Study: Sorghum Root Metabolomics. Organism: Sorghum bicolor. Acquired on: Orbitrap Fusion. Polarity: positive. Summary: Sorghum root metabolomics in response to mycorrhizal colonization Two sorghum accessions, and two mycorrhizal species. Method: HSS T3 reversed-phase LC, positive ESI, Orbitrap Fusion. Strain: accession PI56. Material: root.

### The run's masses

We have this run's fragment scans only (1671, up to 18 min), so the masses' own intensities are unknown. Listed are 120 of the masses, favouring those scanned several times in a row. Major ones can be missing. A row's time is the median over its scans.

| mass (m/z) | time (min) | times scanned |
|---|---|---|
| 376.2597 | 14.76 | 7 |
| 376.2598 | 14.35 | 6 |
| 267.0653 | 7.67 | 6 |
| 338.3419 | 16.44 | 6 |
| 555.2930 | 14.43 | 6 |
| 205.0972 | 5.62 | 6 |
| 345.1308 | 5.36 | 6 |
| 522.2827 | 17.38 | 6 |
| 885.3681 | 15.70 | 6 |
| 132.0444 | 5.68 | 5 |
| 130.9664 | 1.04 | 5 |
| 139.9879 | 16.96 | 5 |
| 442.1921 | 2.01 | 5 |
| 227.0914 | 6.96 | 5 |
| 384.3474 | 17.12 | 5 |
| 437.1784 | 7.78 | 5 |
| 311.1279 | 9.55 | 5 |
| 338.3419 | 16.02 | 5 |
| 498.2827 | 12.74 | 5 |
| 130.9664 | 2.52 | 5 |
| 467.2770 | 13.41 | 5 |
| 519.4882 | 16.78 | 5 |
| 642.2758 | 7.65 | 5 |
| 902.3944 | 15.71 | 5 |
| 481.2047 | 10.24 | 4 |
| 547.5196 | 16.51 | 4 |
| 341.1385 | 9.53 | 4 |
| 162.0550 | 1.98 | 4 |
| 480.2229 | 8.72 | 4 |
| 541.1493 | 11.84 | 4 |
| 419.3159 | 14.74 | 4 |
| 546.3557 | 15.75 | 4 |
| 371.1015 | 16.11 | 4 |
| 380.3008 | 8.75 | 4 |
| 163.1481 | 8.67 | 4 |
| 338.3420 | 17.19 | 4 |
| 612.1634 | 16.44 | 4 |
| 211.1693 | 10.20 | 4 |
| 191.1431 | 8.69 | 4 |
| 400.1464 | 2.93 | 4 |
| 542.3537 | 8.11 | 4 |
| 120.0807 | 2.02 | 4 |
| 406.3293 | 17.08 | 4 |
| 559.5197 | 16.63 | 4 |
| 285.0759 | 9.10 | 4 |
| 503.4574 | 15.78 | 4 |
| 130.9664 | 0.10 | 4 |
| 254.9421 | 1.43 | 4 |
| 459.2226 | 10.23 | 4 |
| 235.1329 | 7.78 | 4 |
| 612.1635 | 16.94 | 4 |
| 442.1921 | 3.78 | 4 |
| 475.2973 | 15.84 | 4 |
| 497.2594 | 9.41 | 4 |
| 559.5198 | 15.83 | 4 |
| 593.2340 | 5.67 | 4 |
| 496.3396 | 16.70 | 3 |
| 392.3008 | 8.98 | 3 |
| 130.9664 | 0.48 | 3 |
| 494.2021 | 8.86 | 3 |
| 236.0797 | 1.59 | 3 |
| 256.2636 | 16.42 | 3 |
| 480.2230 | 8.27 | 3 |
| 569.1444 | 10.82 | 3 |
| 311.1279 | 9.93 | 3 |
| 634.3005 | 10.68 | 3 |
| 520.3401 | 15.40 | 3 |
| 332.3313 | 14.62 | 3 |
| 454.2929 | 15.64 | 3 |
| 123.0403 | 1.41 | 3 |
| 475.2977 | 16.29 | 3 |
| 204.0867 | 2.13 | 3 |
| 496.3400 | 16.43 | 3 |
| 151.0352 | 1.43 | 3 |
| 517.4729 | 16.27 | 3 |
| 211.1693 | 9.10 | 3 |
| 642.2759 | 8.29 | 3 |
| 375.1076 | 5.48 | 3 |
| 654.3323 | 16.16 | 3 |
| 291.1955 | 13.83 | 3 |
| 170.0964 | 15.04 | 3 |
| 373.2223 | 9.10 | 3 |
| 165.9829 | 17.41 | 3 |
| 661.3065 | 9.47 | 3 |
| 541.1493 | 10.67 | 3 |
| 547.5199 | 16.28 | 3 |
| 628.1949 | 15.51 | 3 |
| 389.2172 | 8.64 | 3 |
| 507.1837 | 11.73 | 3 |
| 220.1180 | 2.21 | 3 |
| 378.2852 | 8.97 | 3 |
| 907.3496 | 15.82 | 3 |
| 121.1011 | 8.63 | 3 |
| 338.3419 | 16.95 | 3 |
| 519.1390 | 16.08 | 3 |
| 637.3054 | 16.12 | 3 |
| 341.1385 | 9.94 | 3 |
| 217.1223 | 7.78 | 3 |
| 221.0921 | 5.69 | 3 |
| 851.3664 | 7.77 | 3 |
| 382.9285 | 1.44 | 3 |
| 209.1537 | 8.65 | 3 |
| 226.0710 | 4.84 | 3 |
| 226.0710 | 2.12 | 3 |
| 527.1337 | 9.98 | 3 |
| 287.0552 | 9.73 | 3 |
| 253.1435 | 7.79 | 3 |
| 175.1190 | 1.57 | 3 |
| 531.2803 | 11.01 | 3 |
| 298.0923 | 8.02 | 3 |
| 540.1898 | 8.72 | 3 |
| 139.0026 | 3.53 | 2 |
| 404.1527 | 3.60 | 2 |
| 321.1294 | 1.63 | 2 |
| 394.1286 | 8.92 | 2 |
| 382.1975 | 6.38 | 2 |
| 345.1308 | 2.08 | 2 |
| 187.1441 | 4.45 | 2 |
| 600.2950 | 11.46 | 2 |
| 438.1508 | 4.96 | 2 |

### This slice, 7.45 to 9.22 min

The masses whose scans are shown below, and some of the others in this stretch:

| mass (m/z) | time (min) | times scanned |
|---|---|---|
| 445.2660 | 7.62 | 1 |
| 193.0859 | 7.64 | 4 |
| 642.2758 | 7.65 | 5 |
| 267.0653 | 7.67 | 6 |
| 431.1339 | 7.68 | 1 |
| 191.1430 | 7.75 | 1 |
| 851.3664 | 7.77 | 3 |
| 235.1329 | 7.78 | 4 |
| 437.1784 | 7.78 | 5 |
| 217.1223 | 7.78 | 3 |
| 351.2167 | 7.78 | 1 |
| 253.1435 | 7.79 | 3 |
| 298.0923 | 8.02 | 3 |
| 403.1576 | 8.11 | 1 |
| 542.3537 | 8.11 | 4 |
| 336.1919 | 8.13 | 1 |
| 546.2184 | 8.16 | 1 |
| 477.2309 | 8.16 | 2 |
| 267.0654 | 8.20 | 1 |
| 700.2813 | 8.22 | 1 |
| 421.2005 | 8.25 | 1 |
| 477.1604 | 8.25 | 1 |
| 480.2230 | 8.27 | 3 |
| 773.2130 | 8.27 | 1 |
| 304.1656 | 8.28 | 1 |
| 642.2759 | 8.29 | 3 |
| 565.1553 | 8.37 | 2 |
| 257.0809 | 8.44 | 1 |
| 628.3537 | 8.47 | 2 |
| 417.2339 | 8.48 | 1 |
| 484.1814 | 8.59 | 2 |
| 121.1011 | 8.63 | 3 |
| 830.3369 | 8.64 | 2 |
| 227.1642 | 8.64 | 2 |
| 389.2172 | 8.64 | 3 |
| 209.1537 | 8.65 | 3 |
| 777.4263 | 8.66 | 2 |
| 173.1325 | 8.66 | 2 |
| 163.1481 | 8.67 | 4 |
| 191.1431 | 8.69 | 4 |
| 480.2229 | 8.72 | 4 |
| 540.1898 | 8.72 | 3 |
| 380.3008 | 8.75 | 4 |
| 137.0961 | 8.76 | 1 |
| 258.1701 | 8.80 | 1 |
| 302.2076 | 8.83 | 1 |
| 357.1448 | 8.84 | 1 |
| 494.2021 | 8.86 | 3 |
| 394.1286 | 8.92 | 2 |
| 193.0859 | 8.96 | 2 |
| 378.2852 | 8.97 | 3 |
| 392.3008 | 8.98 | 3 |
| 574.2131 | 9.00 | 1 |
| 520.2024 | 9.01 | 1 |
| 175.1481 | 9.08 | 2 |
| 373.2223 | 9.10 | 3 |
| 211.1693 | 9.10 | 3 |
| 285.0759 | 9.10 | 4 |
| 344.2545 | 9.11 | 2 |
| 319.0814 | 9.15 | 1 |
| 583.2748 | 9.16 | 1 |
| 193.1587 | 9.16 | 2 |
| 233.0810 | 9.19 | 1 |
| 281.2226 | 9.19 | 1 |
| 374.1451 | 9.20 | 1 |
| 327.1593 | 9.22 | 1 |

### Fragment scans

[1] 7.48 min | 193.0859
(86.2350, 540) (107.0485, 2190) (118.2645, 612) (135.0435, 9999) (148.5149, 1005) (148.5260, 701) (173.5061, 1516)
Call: Ion formula C11H13O3+; adduct and structure open.
Peaks:
107.0485 C7H7O+ (C4H6O2 lost)
135.0435 C8H7O2+ (C3H6O lost)
Chance of each structure for C11H12O3 [M+H]+:
Piperonyl acetone, CC(=O)CCc1ccc2c(c1)OCO2 31%
2,2-dimethyl-4H-1,3-benzodioxine-6-carbaldehyde, CC1(C)OCc2cc(C=O)ccc2O1 4%
other 65%

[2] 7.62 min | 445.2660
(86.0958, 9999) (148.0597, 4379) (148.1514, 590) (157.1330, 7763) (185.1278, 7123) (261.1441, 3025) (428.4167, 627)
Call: Ion C20H37N4O7+, likely [M+H]+ of C20H36N4O7; structure open.
Peaks:
86.0958 C5H12N+
148.0597 C5H10NO4+
157.1330 C8H17N2O+
185.1278 C9H17N2O2+
261.1441 C11H21N2O5+

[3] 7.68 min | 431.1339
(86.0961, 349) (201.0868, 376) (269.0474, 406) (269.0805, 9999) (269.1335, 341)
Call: Ion C22H23O9+, likely [M+H]+ of C22H22O9; structure open.
Peaks:
269.0805 C16H13O4+

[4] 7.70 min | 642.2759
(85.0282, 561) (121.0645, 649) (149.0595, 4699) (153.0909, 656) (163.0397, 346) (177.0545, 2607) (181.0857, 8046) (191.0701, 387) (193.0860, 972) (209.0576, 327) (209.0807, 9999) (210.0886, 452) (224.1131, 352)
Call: Ion C30H44NO14+, likely [M+NH4]+ of C30H40O14; structure open.
Peaks:
85.0282 C4H5O2+
121.0645 C8H9O+
149.0595 C9H9O2+
153.0909 C9H13O2+
177.0545 C10H9O3+
181.0857 C10H13O3+
193.0860 C11H13O3+
209.0807 C11H13O4+

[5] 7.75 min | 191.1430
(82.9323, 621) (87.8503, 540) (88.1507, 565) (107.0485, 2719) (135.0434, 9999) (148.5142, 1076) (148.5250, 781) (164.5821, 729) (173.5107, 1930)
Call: Ion formula probably C13H19O+. This ion alone may not settle the call. Much of the strong signal is not assigned to this ion.

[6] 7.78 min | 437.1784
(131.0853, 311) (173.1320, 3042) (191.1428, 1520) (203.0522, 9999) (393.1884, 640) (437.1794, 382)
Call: Ion C20H30NaO9+, likely [M+Na]+ of C20H30O9; structure open.
Peaks:
173.1320 C13H17+
191.1428 C13H19O+
203.0522 C6H12NaO6+
437.1794 C20H30NaO9+ (precursor)

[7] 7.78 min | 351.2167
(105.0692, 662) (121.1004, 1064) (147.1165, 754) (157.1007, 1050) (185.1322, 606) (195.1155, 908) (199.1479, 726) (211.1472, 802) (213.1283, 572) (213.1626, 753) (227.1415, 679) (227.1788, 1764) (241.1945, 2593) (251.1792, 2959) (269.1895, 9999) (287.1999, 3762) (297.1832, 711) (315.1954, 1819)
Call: Ion formula C20H31O5+; adduct and structure open.
Peaks:
105.0692 C8H9+
121.1004 C9H13+
147.1165 C11H15+
157.1007 C12H13+
185.1322 C14H17+
199.1479 C15H19+
213.1626 C16H21+
227.1788 C17H23+
241.1945 C18H25+
251.1792 C19H23+
269.1895 C19H25O+
287.1999 C19H27O2+ (CH2O2 + H2O lost)
297.1832 C20H25O2+ (3 H2O lost)

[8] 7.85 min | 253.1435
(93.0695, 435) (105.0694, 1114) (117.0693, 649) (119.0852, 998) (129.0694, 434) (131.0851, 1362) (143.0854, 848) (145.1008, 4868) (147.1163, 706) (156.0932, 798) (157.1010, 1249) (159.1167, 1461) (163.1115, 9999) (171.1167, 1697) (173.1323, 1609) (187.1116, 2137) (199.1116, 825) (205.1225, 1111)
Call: Ion C14H21O4+, likely [M+H]+ of C14H20O4; structure open.
Peaks:
93.0695 C7H9+
105.0694 C8H9+
117.0693 C9H9+
119.0852 C9H11+
129.0694 C10H9+
131.0851 C10H11+
143.0854 C11H11+
145.1008 C11H13+
147.1163 C11H15+
157.1010 C12H13+
159.1167 C12H15+ (C2H6O4 lost)
163.1115 C11H15O+ (C3H6O3 lost)
171.1167 C13H15+
173.1323 C13H17+ (CH4O4 lost)
187.1116 C13H15O+
199.1116 C14H15O+ (3 H2O lost)

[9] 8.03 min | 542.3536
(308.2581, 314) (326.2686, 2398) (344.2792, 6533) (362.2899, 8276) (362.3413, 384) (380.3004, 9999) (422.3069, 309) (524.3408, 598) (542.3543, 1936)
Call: Ion formula C25H52NO11+; adduct and structure open.

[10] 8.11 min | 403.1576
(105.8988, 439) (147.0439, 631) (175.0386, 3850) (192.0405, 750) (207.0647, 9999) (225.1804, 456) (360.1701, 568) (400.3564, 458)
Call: Ion C16H28NaO10+, likely [M+Na]+ of C16H28O10; structure open. This scan alone may not settle the call.
Peaks:
147.0439 C9H7O2+
175.0386 C10H7O3+
207.0647 C11H11O4+

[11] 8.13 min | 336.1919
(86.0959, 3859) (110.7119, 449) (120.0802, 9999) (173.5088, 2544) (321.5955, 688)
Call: Ion C17H26N3O4+, likely [M+H]+ of C17H25N3O4; structure open. This scan alone may not settle the call.
Peaks:
86.0959 C5H12N+
120.0802 C8H10N+
Chance of each structure for C17H25N3O4 [M+H]+:
Leu-Phe-Gly, CC(C)CC(N)C(=O)NC(Cc1ccccc1)C(=O)NCC(=O)O 13%
Gly-Leu-Phe, CC(C)CC(NC(=O)CN)C(=O)NC(Cc1ccccc1)C(=O)O 5%
Phe-Leu-Gly, CC(C)CC(NC(=O)C(N)Cc1ccccc1)C(=O)NCC(=O)O 5%
Ile-Phe-Gly, CCC(C)C(N)C(=O)NC(Cc1ccccc1)C(=O)NCC(=O)O 4%
Phe-Ile-Gly, CCC(C)C(NC(=O)C(N)Cc1ccccc1)C(=O)NCC(=O)O 4%
other 69%

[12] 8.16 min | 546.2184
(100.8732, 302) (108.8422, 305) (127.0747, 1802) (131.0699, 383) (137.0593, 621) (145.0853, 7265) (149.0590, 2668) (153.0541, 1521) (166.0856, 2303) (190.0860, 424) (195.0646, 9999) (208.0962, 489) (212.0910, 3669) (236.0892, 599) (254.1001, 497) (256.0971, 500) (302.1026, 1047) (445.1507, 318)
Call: Ion C24H36NO13+, likely [M+H]+ of C24H35NO13; structure open.
Peaks:
127.0747 C7H11O2+
137.0593 C8H9O2+
145.0853 C7H13O3+
149.0590 C9H9O2+
153.0541 C8H9O3+
166.0856 C9H12NO2+
190.0860 C11H12NO2+
195.0646 C10H11O4+
208.0962 C11H14NO3+
212.0910 C10H14NO4+

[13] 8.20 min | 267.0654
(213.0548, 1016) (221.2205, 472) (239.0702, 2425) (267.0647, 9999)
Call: Ion formula C16H11O4+; adduct and structure open. This scan alone may not settle the call.
Peaks:
239.0702 C15H11O3+ (CO lost)
267.0647 C16H11O4+ (precursor)

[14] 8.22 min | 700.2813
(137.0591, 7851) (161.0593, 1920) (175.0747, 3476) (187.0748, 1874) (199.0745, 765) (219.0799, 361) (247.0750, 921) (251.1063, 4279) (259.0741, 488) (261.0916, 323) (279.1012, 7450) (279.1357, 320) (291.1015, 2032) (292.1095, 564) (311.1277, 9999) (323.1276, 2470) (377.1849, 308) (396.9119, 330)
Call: Ion formula C32H46NO16+; adduct and structure open. Class: 2-arylbenzofuran flavonoids.
Peaks:
137.0591 C8H9O2+
161.0593 C10H9O2+
175.0747 C11H11O2+
187.0748 C12H11O2+
199.0745 C13H11O2+
247.0750 C17H11O2+
251.1063 C17H15O2+
259.0741 C18H11O2+
279.1012 C18H15O3+

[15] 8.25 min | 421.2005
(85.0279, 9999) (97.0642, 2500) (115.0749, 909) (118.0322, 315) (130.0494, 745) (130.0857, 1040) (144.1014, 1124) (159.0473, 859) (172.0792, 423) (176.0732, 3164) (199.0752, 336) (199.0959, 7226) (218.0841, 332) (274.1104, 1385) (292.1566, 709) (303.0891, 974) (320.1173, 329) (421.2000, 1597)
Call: Ion C18H33N2O7S+, likely [M+H]+ of C18H32N2O7S; structure open. Class: Carboxylic acids and derivatives.
Peaks:
85.0279 C4H5O2+
97.0642 C6H9O+
115.0749 C6H11O2+
130.0494 C5H8NO3+
130.0857 C6H12NO2+
144.1014 C7H14NO2+
159.0473 C7H11O2S+
172.0792 C8H14NOS+
176.0732 C7H14NO2S+
199.0959 C10H15O4+
274.1104 C12H20NO4S+
292.1566 C13H26NO4S+
303.0891 C13H19O6S+
421.2000 C18H33N2O7S+ (precursor)
Chance of each structure for C18H32N2O7S [M+H]+:
CCCC(CC(=O)OC(CC(=O)[O-])C[N+](C)(C)C)SCC(NC(C)=O)C(=O)O (in silico) 18%
other 82%

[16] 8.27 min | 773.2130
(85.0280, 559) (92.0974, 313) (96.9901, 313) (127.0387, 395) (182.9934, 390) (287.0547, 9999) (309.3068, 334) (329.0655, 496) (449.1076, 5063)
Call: [M+H]+ of C33H40O21; probably Kaempferol 3-sophoroside-7-glucoside, O=c1c(OC2OC(CO)C(O)C(O)C2OC2OC(CO)C(O)C(O)C2O)c(-c2ccc(O)cc2)oc2cc(OC3OC(CO)C(O)C(O)C3O)cc(O)c12 or a near isomer. Class: Flavonoids.
Peaks:
85.0280 C4H5O2+
287.0547 C15H11O6+

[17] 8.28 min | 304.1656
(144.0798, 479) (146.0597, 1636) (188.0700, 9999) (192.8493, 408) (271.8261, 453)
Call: [M+H]+ of C16H21N3O3; a weak lead is Val-trp, CC(C)C(N)C(=O)NC(Cc1c[nH]c2ccccc12)C(=O)O or something close to it.
Peaks:
144.0798 C10H10N+
146.0597 C9H8NO+
188.0700 C11H10NO2+
Chance of each structure for C16H21N3O3 [M+H]+:
Val-trp, CC(C)C(N)C(=O)NC(Cc1c[nH]c2ccccc12)C(=O)O 28%
2-(2-aminopentanoylamino)-3-(1H-indol-3-yl)propanoic acid, CCCC(N)C(=O)NC(Cc1c[nH]c2ccccc12)C(=O)O 4%
other 68%

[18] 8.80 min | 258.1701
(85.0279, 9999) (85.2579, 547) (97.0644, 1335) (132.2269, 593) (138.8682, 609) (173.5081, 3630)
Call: Ion formula C13H24NO4+; adduct and structure open.
Peaks:
85.0279 C4H5O2+
97.0644 C6H9O+

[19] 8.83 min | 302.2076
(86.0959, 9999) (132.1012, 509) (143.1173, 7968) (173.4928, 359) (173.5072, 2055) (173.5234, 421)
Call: Ion C14H28N3O4+, likely [M+H]+ of C14H27N3O4; structure open.
Peaks:
86.0959 C5H12N+
132.1012 C6H14NO2+
143.1173 C7H15N2O+
Chance of each structure for C14H27N3O4 [M+H]+:
Gly-Ile-Ile, CCC(C)C(NC(=O)C(NC(=O)CN)C(C)CC)C(=O)O 29%
CC(C)CC(N)C(=O)NCC(=O)NC(CC(C)C)C(=O)O 10%
Gly-Ile-Leu, CCC(C)C(NC(=O)CN)C(=O)NC(CC(C)C)C(=O)O 8%
Gly-Leu-Ile, CCC(C)C(NC(=O)C(CC(C)C)NC(=O)CN)C(=O)O 6%
Gly-Leu-Leu, CC(C)CC(NC(=O)C(CC(C)C)NC(=O)CN)C(=O)O 5%
other 42%

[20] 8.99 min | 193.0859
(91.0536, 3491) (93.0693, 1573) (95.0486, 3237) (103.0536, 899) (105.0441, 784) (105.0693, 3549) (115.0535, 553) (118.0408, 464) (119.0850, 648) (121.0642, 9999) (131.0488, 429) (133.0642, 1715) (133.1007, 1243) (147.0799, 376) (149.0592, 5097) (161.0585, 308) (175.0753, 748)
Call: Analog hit: Genipin | COC(=O)C1=COC(O)C2C(CO)=CCC12 | [M+H-H2O]+ | delta -15.9949 | -O. Ion formula C11H13O3+. Treat the relationship as a lead only.
Peaks:
91.0536 C7H7+
93.0693 C7H9+
95.0486 C6H7O+ (C5H6O2 lost)
103.0536 C8H7+ (C3H6O3 lost)
105.0693 C8H9+ (C3H4O3 lost)
115.0535 C9H7+ (C2H6O3 lost)
119.0850 C9H11+ (C2H2O3 lost)
121.0642 C8H9O+ (C3H4O2 lost)
131.0488 C9H7O+ (C2H6O2 lost)
133.0642 C9H9O+ (C2H4O2 lost)
147.0799 C10H11O+ (CH2O2 lost)
149.0592 C9H9O2+ (C2H4O lost)
161.0585 C10H9O2+ (CH4O lost)
175.0753 C11H11O2+ (H2O lost)

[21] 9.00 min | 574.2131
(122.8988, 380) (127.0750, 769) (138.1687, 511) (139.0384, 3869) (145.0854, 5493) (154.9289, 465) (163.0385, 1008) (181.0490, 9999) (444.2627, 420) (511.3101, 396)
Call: Formula only (level 4): C25H32O14, [M+NH4]+.
Peaks:
127.0750 C7H11O2+
139.0384 C7H7O3+
145.0854 C7H13O3+
163.0385 C9H7O3+
181.0490 C9H9O4+

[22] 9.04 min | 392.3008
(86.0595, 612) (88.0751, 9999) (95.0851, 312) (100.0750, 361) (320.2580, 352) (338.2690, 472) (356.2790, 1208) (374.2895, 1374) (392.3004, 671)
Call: Ion C20H42NO6+, likely [M+H]+ of C20H41NO6; structure open.
Peaks:
86.0595 C4H8NO+
88.0751 C4H10NO+
356.2790 C20H38NO4+ (2 H2O lost)
374.2895 C20H40NO5+ (H2O lost)
392.3004 C20H42NO6+ (precursor)

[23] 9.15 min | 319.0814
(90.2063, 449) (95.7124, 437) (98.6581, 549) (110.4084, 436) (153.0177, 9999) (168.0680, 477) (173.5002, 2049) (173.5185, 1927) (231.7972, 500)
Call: Ion formula probably C16H15O7+.
Peaks:
153.0177 C7H5O4+

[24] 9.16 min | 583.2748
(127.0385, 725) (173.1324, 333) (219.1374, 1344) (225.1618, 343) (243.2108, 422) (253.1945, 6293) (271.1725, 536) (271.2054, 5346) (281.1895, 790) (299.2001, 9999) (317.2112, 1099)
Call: Ion formula C29H43O12+; adduct and structure open.
Peaks:
127.0385 C6H7O3+
219.1374 C14H19O2+
253.1945 C19H25+
271.2054 C19H27O+
281.1895 C20H25O+
299.2001 C20H27O2+

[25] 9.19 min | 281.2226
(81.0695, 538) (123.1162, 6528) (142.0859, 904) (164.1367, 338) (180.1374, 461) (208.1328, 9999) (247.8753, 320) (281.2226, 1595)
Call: Ion C16H29N2O2+, likely [M+H]+ of C16H28N2O2; structure open.
Peaks:
81.0695 C6H9+
123.1162 C9H15+
142.0859 C7H12NO2+
180.1374 C11H18NO+
208.1328 C12H18NO2+ (C4H11N lost)
281.2226 C16H29N2O2+ (precursor)
Chance of each structure for C16H28N2O2 [M+H]+:
CC(C)C1CC(=O)N(C2CC(C)(C)NC(C)(C)C2)C1=O 23%
CCCC1CC(=O)N(C2CC(C)(C)NC(C)(C)C2)C1=O 8%
other 69%

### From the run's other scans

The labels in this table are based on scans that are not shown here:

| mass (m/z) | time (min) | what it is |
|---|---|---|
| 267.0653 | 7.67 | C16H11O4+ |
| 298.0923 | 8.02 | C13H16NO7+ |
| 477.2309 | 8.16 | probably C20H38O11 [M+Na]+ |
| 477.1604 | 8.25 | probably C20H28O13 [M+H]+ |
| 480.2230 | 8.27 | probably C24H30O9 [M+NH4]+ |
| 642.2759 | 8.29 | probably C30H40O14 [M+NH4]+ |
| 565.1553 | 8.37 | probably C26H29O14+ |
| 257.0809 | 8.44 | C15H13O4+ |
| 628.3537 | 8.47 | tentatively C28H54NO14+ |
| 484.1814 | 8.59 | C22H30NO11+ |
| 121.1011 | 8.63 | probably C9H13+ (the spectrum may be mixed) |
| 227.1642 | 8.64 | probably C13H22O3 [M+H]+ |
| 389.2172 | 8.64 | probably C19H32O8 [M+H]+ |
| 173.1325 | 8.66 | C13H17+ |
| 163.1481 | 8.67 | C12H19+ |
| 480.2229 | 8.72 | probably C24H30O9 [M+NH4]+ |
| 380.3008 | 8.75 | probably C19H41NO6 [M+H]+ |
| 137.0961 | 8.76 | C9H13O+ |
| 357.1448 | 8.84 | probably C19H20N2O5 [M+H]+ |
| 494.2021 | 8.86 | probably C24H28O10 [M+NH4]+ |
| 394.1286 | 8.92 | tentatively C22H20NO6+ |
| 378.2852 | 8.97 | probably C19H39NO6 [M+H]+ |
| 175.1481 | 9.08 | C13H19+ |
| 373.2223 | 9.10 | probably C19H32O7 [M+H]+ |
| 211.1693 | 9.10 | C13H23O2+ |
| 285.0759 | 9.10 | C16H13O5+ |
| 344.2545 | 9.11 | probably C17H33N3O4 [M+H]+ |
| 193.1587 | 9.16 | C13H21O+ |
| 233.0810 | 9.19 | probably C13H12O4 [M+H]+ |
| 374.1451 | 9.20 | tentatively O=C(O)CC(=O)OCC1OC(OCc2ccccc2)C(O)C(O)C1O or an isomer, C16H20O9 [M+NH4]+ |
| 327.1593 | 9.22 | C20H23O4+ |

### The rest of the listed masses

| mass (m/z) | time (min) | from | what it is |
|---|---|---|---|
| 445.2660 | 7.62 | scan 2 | probably C20H36N4O7 [M+H]+ |
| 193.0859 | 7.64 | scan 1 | C11H13O3+ |
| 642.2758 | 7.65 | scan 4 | probably C30H40O14 [M+NH4]+ |
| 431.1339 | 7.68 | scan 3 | probably C22H22O9 [M+H]+ |
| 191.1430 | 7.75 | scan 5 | tentatively C13H19O+ (the spectrum may be mixed) |
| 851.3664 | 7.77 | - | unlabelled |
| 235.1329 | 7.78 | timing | probably [M+H-H2O]+ of the molecule that gives 253.1435 (C14H20O4) |
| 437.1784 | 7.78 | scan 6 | probably C20H30O9 [M+Na]+ |
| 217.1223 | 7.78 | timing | probably [M+H-2H2O]+ of the molecule that gives 253.1435 (C14H20O4) |
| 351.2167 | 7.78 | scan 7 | C20H31O5+ |
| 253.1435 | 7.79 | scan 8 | probably C14H20O4 [M+H]+ |
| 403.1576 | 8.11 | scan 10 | probably C16H28O10 [M+Na]+ |
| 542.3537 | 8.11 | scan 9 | probably C25H52NO11+ |
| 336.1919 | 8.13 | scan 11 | probably C17H25N3O4 [M+H]+ |
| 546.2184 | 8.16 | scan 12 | probably C24H35NO13 [M+H]+ |
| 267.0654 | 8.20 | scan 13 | probably C16H11O4+ |
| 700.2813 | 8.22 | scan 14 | C32H46NO16+ |
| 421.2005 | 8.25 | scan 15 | probably C18H32N2O7S [M+H]+ |
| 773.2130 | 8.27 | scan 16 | likely Kaempferol 3-sophoroside-7-glucoside or an isomer, C33H40O21 [M+H]+ |
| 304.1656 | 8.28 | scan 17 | tentatively Val-trp or an isomer, C16H21N3O3 [M+H]+ |
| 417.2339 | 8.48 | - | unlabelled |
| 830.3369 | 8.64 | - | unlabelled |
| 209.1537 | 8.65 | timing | probably [M+H-H2O]+ of the molecule that gives 227.1642 (C13H22O3) |
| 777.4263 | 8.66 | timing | probably [2M+H]+ of the molecule that gives 389.2172 (C19H32O8) |
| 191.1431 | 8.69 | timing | probably [M+H-2H2O]+ of the molecule that gives 227.1642 (C13H22O3) |
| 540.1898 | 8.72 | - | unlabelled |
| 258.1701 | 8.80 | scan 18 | C13H24NO4+ |
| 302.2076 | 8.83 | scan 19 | probably C14H27N3O4 [M+H]+ |
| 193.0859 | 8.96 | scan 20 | C11H13O3+ |
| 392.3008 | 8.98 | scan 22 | probably C20H41NO6 [M+H]+ |
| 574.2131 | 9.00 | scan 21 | probably C25H32O14 [M+NH4]+ |
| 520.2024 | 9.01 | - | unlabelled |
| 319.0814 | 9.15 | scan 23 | tentatively C16H15O7+ |
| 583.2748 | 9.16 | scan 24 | C29H43O12+ |
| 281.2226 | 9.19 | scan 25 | probably C16H28N2O2 [M+H]+ |

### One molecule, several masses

- At 7.79 min, 3 masses probably come from one molecule, C14H20O4: 253.1435 [M+H]+, 235.1329 [M+H-H2O]+ and 217.1223 [M+H-2H2O]+.
- At 8.64 min, 3 masses probably come from one molecule, C13H22O3: 227.1642 [M+H]+, 209.1537 [M+H-H2O]+ and 191.1431 [M+H-2H2O]+.
- At 8.64 min, 2 masses probably come from one molecule, C19H32O8: 389.2172 [M+H]+ and 777.4263 [2M+H]+.